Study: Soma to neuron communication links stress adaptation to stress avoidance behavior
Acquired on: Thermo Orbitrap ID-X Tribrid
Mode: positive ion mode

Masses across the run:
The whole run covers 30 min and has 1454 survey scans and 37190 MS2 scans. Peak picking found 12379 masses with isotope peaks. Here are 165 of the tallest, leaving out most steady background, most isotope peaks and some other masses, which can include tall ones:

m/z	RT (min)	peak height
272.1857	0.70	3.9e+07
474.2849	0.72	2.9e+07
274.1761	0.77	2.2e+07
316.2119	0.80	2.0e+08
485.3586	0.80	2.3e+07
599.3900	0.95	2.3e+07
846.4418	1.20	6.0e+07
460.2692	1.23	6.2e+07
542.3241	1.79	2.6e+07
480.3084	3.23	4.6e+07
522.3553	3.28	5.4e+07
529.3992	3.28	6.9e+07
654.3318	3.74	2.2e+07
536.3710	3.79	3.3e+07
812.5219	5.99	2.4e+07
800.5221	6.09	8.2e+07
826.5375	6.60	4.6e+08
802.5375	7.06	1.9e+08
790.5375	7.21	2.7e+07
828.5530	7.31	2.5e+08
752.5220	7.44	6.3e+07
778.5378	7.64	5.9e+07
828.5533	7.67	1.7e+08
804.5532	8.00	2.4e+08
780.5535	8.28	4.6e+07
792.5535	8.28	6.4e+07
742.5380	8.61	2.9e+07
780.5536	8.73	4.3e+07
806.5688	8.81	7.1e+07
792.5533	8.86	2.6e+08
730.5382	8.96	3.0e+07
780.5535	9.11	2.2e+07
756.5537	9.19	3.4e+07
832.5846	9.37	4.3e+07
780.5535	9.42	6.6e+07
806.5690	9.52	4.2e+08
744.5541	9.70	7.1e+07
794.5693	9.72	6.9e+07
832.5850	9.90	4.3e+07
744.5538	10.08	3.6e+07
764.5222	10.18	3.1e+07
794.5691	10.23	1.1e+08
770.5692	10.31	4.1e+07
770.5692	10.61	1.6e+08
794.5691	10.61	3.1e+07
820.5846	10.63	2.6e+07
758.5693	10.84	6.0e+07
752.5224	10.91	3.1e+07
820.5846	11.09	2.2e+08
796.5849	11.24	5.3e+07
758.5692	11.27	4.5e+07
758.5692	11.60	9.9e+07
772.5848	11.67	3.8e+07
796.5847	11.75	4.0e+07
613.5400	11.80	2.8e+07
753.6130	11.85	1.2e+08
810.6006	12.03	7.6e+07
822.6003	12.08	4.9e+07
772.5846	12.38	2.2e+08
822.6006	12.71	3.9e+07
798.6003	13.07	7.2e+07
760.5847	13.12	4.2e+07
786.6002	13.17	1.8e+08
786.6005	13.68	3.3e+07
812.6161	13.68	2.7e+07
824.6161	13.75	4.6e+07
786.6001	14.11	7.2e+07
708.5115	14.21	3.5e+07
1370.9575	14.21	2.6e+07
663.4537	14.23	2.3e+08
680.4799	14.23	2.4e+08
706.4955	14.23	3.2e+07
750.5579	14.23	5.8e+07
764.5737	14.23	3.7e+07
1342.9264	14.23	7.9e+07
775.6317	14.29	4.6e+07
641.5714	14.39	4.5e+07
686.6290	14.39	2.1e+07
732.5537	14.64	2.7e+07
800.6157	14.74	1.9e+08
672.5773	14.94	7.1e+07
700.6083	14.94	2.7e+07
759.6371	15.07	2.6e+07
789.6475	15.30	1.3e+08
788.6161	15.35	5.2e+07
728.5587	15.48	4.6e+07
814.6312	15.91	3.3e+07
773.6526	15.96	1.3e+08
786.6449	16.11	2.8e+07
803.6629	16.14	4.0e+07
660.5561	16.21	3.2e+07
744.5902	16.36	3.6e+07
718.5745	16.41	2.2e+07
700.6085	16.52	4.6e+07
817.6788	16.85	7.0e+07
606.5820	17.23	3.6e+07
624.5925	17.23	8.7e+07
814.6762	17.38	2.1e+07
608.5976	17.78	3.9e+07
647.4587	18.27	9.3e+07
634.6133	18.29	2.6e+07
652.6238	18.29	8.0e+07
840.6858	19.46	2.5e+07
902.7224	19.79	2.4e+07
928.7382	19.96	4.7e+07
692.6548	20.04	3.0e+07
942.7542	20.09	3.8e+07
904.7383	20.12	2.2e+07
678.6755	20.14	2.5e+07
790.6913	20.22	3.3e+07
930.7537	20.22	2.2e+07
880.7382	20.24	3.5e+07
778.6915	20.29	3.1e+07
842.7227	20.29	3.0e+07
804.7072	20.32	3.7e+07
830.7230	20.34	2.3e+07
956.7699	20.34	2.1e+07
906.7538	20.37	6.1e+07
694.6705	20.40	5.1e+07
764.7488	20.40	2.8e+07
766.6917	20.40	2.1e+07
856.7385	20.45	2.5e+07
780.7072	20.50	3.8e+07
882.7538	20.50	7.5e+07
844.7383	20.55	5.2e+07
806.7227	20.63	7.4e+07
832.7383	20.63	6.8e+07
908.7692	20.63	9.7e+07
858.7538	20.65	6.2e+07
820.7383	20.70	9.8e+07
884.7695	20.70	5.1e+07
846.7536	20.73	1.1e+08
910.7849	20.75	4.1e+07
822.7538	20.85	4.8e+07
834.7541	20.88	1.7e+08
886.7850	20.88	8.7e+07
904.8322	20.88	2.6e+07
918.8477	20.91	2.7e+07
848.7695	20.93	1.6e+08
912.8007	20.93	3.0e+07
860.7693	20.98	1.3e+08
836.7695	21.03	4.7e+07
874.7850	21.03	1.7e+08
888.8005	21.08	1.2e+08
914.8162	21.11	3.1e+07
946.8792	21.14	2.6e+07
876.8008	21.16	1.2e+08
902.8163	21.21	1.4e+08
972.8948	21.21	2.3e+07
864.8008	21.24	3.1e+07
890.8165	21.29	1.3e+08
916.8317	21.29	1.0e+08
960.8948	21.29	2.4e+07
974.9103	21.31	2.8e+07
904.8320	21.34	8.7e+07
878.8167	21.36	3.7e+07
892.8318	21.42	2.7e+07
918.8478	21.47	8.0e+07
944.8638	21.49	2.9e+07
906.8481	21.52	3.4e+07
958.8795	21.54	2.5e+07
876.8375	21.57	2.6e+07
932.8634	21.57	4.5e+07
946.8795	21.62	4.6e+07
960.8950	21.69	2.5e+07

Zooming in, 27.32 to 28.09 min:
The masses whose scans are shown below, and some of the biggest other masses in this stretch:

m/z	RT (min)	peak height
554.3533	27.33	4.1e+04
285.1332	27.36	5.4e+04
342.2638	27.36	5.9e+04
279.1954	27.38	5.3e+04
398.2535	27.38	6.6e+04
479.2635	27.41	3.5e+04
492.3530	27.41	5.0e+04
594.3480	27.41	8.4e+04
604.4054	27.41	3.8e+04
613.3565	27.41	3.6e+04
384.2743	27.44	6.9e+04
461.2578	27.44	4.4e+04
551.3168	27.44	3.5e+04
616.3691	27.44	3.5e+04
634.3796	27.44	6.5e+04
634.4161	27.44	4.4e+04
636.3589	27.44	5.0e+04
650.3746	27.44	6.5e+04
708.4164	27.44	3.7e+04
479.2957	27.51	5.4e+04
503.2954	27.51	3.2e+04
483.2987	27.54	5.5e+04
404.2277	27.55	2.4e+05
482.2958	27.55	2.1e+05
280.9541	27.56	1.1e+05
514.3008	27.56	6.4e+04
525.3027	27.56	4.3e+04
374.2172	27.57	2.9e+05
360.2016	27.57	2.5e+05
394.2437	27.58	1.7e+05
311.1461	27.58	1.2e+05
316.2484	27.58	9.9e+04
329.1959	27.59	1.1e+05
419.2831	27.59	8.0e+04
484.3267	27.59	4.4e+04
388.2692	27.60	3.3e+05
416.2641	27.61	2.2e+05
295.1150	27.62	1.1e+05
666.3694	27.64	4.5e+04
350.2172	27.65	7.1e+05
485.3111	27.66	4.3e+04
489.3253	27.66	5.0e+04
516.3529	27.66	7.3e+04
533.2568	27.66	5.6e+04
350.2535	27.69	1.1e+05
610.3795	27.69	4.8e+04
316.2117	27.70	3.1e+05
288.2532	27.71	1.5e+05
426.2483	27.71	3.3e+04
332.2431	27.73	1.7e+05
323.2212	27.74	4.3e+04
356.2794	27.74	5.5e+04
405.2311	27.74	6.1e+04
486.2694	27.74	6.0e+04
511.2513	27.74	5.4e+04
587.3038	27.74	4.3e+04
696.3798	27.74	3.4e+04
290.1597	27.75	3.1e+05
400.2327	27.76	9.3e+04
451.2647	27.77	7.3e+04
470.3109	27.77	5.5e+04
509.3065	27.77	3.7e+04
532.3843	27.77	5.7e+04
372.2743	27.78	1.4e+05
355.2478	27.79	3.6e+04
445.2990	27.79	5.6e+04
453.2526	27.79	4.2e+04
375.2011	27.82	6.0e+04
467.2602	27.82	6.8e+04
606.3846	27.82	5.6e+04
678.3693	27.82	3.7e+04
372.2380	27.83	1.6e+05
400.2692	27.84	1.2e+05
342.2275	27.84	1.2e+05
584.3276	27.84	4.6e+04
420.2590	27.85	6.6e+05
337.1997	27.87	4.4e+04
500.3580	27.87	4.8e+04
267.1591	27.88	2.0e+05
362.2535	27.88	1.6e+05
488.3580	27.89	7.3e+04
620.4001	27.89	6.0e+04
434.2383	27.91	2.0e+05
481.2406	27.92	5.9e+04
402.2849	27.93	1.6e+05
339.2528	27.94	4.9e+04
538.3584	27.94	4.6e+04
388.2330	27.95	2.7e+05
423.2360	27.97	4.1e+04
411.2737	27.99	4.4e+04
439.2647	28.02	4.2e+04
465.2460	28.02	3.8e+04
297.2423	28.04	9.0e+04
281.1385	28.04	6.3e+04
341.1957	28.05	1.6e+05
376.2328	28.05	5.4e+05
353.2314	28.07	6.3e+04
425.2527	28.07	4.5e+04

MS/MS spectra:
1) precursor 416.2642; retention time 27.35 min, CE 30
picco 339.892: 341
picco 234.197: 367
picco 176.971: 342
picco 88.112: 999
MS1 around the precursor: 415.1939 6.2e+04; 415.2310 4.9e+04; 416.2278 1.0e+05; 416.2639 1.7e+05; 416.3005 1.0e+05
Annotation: Ion formula probably C21H38NO7+. This scan alone may not settle the call. Estimated probability 0.86. The spectrum may be mixed.
Peak assignments: m/z 234.197 C16H26O+• | m/z 88.112 C5H14N+

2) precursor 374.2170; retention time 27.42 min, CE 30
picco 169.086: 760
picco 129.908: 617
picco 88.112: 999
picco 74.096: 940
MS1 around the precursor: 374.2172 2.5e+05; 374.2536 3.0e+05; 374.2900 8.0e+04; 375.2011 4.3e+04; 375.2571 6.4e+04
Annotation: Ion formula probably C18H32NO7+. This scan alone may not settle the call. Estimated probability 0.79. The spectrum may be mixed.
Peak assignments: m/z 169.086 C9H13O3+ | m/z 88.112 C5H14N+ | m/z 74.096 C4H12N+

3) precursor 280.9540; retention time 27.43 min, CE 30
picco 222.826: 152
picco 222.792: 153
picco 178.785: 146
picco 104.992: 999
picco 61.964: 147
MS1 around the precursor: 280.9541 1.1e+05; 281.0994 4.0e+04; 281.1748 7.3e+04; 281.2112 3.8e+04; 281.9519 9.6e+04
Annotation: Likely inorganic or metal-containing ion. Estimated probability 0.65. The spectrum may be mixed.

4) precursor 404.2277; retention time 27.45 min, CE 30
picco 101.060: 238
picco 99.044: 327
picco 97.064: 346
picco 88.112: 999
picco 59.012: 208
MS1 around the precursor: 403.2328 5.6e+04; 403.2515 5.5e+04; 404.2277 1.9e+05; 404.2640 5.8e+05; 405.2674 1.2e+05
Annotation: Fragments with one fitting formula: 99.044 C5H7O2+, 97.064 C6H9O+, 88.112 C5H14N+. The spectrum may be mixed.

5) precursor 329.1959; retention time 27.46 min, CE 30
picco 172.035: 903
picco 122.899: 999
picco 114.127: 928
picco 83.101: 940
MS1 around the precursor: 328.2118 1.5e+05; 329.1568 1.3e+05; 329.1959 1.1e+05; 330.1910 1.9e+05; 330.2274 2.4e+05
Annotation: Ion formula probably C17H29O6+. Another ion of the same compound would help confirm this. Some main peaks are unassigned, so the spectrum may be mixed. The spectrum may be mixed.

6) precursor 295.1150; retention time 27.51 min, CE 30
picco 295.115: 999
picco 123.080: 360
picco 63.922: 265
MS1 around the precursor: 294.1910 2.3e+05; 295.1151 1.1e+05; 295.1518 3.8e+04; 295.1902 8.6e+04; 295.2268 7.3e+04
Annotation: Ion formula C13H20NaO6+; adduct and structure open. Another ion of the same compound would help confirm this. Estimated probability 0.93.
Peak assignments: m/z 295.115 C13H20NaO6+ precursor | m/z 123.080 C8H11O+

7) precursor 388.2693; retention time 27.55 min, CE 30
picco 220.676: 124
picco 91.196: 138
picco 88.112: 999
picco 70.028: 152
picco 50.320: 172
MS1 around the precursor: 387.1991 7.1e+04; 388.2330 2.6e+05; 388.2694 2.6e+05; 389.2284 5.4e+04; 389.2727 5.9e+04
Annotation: Ion formula probably C20H38NO6+. This scan alone may not settle the call. Estimated probability 0.88. The spectrum may be mixed.
Peak assignments: m/z 88.112 C5H14N+ | m/z 70.028 C3H4NO+

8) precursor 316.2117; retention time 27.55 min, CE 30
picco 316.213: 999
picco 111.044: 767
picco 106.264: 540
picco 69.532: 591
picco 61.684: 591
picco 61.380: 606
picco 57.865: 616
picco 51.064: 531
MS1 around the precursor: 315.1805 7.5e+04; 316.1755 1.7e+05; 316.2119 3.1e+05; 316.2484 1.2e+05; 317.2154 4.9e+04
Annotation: Ion formula probably C16H30NO5+. This scan alone may not settle the call. Some main peaks are unassigned, so the spectrum may be mixed. The spectrum may be mixed.

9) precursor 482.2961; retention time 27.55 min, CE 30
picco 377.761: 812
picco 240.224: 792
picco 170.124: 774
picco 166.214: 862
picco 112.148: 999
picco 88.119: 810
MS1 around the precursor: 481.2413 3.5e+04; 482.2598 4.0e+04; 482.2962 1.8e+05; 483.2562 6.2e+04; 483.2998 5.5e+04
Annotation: Ion formula probably C22H44NO10+. Another ion of the same compound would help confirm this. Some main peaks are unassigned, so the spectrum may be mixed.

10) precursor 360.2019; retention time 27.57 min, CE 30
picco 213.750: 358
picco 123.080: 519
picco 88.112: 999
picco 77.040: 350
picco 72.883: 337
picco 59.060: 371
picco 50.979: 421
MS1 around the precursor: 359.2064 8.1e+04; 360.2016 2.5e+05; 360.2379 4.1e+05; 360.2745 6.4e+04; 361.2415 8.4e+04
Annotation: Ion formula probably C17H30NO7+. This scan alone may not settle the call. Some main peaks are unassigned, so the spectrum may be mixed. The spectrum may be mixed.

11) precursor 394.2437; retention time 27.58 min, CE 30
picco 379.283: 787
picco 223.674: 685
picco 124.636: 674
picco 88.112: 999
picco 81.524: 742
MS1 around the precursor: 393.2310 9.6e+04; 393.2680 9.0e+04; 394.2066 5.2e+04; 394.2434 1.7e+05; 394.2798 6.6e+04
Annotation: Ion formula probably C18H36NO8+. Another ion of the same compound would help confirm this. Some main peaks are unassigned, so the spectrum may be mixed.

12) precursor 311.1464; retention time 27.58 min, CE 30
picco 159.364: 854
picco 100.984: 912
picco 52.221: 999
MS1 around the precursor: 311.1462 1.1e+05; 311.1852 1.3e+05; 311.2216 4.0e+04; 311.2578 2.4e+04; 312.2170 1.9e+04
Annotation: Ion formula probably C14H24NaO6+. Another ion of the same compound would help confirm this. Some main peaks are unassigned, so the spectrum may be mixed. The spectrum may be mixed.

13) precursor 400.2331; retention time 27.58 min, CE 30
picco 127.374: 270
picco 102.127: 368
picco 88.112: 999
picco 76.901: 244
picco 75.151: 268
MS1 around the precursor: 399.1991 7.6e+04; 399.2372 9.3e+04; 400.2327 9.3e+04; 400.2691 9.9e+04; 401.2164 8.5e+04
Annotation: Ion formula probably C20H34NO7+. This scan alone may not settle the call. Estimated probability 0.73. The spectrum may be mixed.
Peak assignments: m/z 102.127 C6H16N+ | m/z 88.112 C5H14N+

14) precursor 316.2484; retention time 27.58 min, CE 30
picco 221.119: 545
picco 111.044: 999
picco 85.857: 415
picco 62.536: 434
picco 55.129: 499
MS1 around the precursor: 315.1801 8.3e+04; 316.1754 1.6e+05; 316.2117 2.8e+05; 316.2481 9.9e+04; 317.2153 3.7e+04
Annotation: Ion formula probably C17H34NO4+. Some main peaks are unassigned, so the spectrum may be mixed. The spectrum may be mixed.

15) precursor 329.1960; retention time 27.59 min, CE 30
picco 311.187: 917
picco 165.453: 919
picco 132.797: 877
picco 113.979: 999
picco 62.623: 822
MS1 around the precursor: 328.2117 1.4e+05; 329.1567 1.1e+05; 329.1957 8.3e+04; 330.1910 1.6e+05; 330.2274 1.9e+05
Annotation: Ion formula probably C17H29O6+. Another ion of the same compound would help confirm this. Some main peaks are unassigned, so the spectrum may be mixed. The spectrum may be mixed.

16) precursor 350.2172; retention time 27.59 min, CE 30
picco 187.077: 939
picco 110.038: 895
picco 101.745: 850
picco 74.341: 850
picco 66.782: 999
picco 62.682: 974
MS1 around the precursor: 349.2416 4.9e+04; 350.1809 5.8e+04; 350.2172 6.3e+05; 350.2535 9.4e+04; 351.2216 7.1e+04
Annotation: Ion formula probably C16H32NO7+. This scan alone may not settle the call. Some main peaks are unassigned, so the spectrum may be mixed.

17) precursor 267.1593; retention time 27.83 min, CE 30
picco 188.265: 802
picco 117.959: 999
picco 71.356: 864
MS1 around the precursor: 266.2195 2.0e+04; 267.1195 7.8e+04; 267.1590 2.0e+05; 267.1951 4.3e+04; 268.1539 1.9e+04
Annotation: Ion formula probably C15H23O4+. This scan alone may not settle the call. Some main peaks are unassigned, so the spectrum may be mixed.

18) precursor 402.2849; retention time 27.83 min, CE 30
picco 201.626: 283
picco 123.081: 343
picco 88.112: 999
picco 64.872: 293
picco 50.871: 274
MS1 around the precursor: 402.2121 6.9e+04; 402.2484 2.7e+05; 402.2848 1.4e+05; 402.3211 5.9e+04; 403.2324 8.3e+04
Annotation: Ion formula probably C21H40NO6+. Estimated probability 0.67. The spectrum may be mixed.
Peak assignments: m/z 123.081 C8H11O+ | m/z 88.112 C5H14N+

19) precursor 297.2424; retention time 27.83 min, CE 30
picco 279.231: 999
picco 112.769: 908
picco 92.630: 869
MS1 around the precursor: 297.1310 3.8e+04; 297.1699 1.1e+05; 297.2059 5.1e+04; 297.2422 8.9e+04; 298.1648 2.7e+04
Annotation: Ion formula probably C18H33O3+. This scan alone may not settle the call. Some main peaks are unassigned, so the spectrum may be mixed. The spectrum may be mixed.

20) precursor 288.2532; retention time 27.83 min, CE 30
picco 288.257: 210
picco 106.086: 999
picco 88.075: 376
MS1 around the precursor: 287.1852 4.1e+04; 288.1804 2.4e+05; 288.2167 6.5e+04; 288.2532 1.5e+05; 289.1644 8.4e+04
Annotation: [M+H]+ of C16H33NO3; probably Lauryl diethanolamide, CCCCCCCCCCCC(=O)N(CCO)CCO or a near isomer. Estimated probability 0.71. The spectrum may be mixed.
Peak assignments: m/z 106.086 C4H12NO2+ | m/z 88.075 C4H10NO+
Structure candidates for C16H33NO3 [M+H]+, most likely first: 39% Lauryl diethanolamide, CCCCCCCCCCCC(=O)N(CCO)CCO | 61% not listed

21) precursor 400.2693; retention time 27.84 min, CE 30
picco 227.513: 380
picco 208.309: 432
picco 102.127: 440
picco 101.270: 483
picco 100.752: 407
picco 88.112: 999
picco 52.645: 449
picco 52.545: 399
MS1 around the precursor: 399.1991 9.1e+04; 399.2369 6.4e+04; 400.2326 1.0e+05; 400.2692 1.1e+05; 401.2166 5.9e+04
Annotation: Ion formula probably C21H38NO6+. This scan alone may not settle the call. Some main peaks are unassigned, so the spectrum may be mixed. The spectrum may be mixed.

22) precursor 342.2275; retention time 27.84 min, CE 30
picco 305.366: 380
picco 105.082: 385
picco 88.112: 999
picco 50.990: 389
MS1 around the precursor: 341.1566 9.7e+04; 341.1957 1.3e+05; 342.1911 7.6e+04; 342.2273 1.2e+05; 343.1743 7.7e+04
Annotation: Ion formula probably C18H32NO5+. Another ion of the same compound would help confirm this. Some main peaks are unassigned, so the spectrum may be mixed. The spectrum may be mixed.

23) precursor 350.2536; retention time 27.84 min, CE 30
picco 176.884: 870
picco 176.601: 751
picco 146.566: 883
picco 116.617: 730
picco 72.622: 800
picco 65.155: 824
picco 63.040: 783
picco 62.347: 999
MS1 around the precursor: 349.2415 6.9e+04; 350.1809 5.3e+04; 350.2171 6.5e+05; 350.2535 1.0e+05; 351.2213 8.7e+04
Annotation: Ion formula probably C17H36NO6+. This scan alone may not settle the call. Some main peaks are unassigned, so the spectrum may be mixed. The spectrum may be mixed.

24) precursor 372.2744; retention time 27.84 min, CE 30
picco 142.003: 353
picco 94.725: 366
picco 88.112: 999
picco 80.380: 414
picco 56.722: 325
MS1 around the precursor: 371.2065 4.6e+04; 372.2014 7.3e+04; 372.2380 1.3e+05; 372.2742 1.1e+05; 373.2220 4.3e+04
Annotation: Ion formula C20H38NO5+; adduct and structure open. This scan alone may not settle the call. Some main peaks are unassigned, so the spectrum may be mixed. The spectrum may be mixed.

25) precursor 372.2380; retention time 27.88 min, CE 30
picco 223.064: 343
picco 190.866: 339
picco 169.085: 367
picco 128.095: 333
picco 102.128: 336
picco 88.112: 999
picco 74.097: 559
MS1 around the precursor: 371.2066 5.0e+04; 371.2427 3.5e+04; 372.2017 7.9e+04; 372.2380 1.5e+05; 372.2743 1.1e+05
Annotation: Ion formula probably C19H34NO6+. This scan alone may not settle the call. Estimated probability 0.88. The spectrum may be mixed.
Peak assignments: m/z 169.085 C9H13O3+ | m/z 102.128 C6H16N+ | m/z 88.112 C5H14N+ | m/z 74.097 C4H12N+

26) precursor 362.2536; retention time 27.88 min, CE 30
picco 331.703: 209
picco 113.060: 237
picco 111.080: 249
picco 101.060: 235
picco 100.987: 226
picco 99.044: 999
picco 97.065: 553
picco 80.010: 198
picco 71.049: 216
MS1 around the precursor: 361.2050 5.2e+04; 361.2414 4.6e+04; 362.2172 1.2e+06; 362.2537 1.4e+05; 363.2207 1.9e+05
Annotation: Ion formula probably C18H36NO6+. Estimated probability 0.80. The spectrum may be mixed.
Peak assignments: m/z 113.060 C6H9O2+ | m/z 111.080 C7H11O+ | m/z 101.060 C5H9O2+ | m/z 100.987 C3HO4+ | m/z 99.044 C5H7O2+ | m/z 97.065 C6H9O+ | m/z 71.049 C4H7O+

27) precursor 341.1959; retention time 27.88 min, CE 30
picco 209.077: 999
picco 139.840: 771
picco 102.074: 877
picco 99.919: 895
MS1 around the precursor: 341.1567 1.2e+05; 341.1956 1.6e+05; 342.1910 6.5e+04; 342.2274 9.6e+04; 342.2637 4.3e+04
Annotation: Ion formula probably C18H29O6+. Another ion of the same compound would help confirm this. Some main peaks are unassigned, so the spectrum may be mixed. The spectrum may be mixed.

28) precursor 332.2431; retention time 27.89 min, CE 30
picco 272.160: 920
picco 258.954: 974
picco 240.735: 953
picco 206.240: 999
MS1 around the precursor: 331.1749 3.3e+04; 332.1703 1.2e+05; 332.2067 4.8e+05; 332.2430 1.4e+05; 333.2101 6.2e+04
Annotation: Ion formula probably C17H34NO5+. This scan alone may not settle the call. Some main peaks are unassigned, so the spectrum may be mixed. The spectrum may be mixed.

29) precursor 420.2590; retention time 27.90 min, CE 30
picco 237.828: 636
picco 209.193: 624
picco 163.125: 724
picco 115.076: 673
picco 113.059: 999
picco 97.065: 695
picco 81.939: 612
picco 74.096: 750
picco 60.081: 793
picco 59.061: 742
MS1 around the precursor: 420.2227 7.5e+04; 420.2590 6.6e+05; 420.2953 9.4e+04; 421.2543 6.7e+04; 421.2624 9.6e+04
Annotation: Ion formula probably C20H38NO8+. This scan alone may not settle the call. Estimated probability 0.87.
Peak assignments: m/z 115.076 C6H11O2+ | m/z 113.059 C6H9O2+ | m/z 97.065 C6H9O+

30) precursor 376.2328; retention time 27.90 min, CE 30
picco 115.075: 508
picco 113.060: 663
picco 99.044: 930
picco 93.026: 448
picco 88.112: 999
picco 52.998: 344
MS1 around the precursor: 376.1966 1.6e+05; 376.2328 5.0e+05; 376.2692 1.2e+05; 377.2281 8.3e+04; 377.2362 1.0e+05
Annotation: Ion formula probably C18H34NO7+. This scan alone may not settle the call. Estimated probability 0.89.
Peak assignments: m/z 115.075 C6H11O2+ | m/z 113.060 C6H9O2+ | m/z 99.044 C5H7O2+ | m/z 88.112 C5H14N+

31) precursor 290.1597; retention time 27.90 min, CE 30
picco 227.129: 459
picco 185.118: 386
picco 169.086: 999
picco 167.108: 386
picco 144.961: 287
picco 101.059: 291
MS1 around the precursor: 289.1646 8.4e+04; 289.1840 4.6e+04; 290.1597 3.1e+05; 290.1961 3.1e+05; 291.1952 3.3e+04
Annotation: Ion formula C13H24NO6+; adduct and structure open. This scan alone may not settle the call. The spectrum may be mixed.

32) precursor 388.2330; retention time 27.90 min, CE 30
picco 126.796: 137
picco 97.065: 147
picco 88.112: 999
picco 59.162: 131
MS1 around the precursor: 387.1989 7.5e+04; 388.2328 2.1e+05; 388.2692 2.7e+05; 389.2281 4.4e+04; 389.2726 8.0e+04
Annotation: Ion formula probably C19H34NO7+. This scan alone may not settle the call. Estimated probability 0.88. The spectrum may be mixed.
Peak assignments: m/z 97.065 C6H9O+ | m/z 88.112 C5H14N+

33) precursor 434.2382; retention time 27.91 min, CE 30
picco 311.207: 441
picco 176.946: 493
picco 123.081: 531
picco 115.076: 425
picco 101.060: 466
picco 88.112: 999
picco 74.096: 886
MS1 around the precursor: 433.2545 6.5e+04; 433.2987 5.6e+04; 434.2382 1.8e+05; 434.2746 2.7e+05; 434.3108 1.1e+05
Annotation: Ion formula probably C20H36NO9+. Estimated probability 0.51. The spectrum may be mixed.
Peak assignments: m/z 123.081 C8H11O+ | m/z 115.076 C6H11O2+ | m/z 101.060 C5H9O2+ | m/z 88.112 C5H14N+ | m/z 74.096 C4H12N+

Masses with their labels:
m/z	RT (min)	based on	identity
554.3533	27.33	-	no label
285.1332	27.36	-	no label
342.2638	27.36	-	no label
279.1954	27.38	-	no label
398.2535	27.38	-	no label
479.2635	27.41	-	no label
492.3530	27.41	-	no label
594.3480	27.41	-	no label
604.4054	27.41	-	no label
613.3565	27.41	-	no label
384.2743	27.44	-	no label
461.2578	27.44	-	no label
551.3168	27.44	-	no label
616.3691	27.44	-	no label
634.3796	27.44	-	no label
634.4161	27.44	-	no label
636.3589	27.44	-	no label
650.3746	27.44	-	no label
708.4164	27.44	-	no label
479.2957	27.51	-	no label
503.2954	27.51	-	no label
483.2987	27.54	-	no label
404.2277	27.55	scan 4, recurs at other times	no label (perhaps background, or a peak's tail)
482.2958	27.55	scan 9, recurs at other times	tentatively C22H44NO10+ (the spectrum may be mixed) (perhaps background, or a peak's tail)
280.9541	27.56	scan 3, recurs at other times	probably an inorganic or metal-containing ion (perhaps background, or a peak's tail)
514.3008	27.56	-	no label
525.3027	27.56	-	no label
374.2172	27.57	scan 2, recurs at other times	tentatively C18H32NO7+ (the spectrum may be mixed) (perhaps background, or a peak's tail)
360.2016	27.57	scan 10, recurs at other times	tentatively C17H30NO7+ (the spectrum may be mixed) (perhaps background, or a peak's tail)
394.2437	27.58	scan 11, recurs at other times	tentatively C18H36NO8+ (the spectrum may be mixed) (perhaps background, or a peak's tail)
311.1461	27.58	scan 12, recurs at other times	tentatively C14H24NaO6+ (the spectrum may be mixed) (perhaps background, or a peak's tail)
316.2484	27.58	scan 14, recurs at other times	tentatively C17H34NO4+ (the spectrum may be mixed) (perhaps background, or a peak's tail)
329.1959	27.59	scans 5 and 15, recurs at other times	tentatively C17H29O6+ (the spectrum may be mixed) (perhaps background, or a peak's tail)
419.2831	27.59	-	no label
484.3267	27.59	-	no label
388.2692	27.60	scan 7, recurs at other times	tentatively C20H38NO6+ (the spectrum may be mixed) (perhaps background, or a peak's tail)
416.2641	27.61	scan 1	tentatively C21H38NO7+ (the spectrum may be mixed)
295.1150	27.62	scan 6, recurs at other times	probably C13H20NaO6+ (perhaps background, or a peak's tail)
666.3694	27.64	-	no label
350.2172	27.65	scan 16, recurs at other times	tentatively C16H32NO7+ (the spectrum may be mixed) (perhaps background, or a peak's tail)
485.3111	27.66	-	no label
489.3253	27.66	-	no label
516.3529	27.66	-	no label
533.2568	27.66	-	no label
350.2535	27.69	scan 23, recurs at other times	tentatively C17H36NO6+ (the spectrum may be mixed) (perhaps background, or a peak's tail)
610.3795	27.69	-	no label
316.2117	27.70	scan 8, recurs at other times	tentatively C16H30NO5+ (the spectrum may be mixed) (perhaps background, or a peak's tail)
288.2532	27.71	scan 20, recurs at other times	likely Lauryl diethanolamide or an isomer, C16H33NO3 [M+H]+ (the spectrum may be mixed), usually a lab contaminant (perhaps background, or a peak's tail)
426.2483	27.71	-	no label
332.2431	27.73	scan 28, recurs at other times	tentatively C17H34NO5+ (the spectrum may be mixed) (perhaps background, or a peak's tail)
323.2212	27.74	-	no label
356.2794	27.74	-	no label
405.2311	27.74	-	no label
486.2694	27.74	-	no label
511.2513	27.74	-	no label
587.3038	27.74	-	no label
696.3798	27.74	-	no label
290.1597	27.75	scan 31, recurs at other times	probably C13H24NO6+ (the spectrum may be mixed) (perhaps background, or a peak's tail)
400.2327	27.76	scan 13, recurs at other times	tentatively C20H34NO7+ (the spectrum may be mixed) (perhaps background, or a peak's tail)
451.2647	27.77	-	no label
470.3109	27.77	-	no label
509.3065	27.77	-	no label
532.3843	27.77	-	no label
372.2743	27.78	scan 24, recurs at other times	probably C20H38NO5+ (the spectrum may be mixed) (perhaps background, or a peak's tail)
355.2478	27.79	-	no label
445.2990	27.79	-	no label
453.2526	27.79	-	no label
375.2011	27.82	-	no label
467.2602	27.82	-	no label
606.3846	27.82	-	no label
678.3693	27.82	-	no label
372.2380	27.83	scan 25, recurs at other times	tentatively C19H34NO6+ (the spectrum may be mixed) (perhaps background, or a peak's tail)
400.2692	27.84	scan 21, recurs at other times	tentatively C21H38NO6+ (the spectrum may be mixed) (perhaps background, or a peak's tail)
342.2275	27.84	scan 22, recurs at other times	tentatively C18H32NO5+ (the spectrum may be mixed) (perhaps background, or a peak's tail)
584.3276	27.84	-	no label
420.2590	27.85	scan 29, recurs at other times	tentatively C20H38NO8+ (perhaps background, or a peak's tail)
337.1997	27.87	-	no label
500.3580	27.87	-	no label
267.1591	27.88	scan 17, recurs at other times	tentatively C15H23O4+ (the spectrum may be mixed) (perhaps background, or a peak's tail)
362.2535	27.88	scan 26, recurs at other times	tentatively C18H36NO6+ (the spectrum may be mixed) (perhaps background, or a peak's tail)
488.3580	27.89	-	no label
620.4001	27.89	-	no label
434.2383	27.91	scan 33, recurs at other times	tentatively C20H36NO9+ (the spectrum may be mixed) (perhaps background, or a peak's tail)
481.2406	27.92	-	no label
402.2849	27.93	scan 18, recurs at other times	tentatively C21H40NO6+ (the spectrum may be mixed) (perhaps background, or a peak's tail)
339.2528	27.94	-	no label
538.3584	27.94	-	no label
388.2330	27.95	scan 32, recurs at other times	tentatively C19H34NO7+ (the spectrum may be mixed) (perhaps background, or a peak's tail)
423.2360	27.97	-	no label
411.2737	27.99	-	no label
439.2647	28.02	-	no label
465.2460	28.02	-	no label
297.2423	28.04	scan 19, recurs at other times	tentatively C18H33O3+ (the spectrum may be mixed) (perhaps background, or a peak's tail)
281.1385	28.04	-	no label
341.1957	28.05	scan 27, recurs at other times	tentatively C18H29O6+ (the spectrum may be mixed) (perhaps background, or a peak's tail)
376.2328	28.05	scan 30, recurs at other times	tentatively C18H34NO7+ (perhaps background, or a peak's tail)
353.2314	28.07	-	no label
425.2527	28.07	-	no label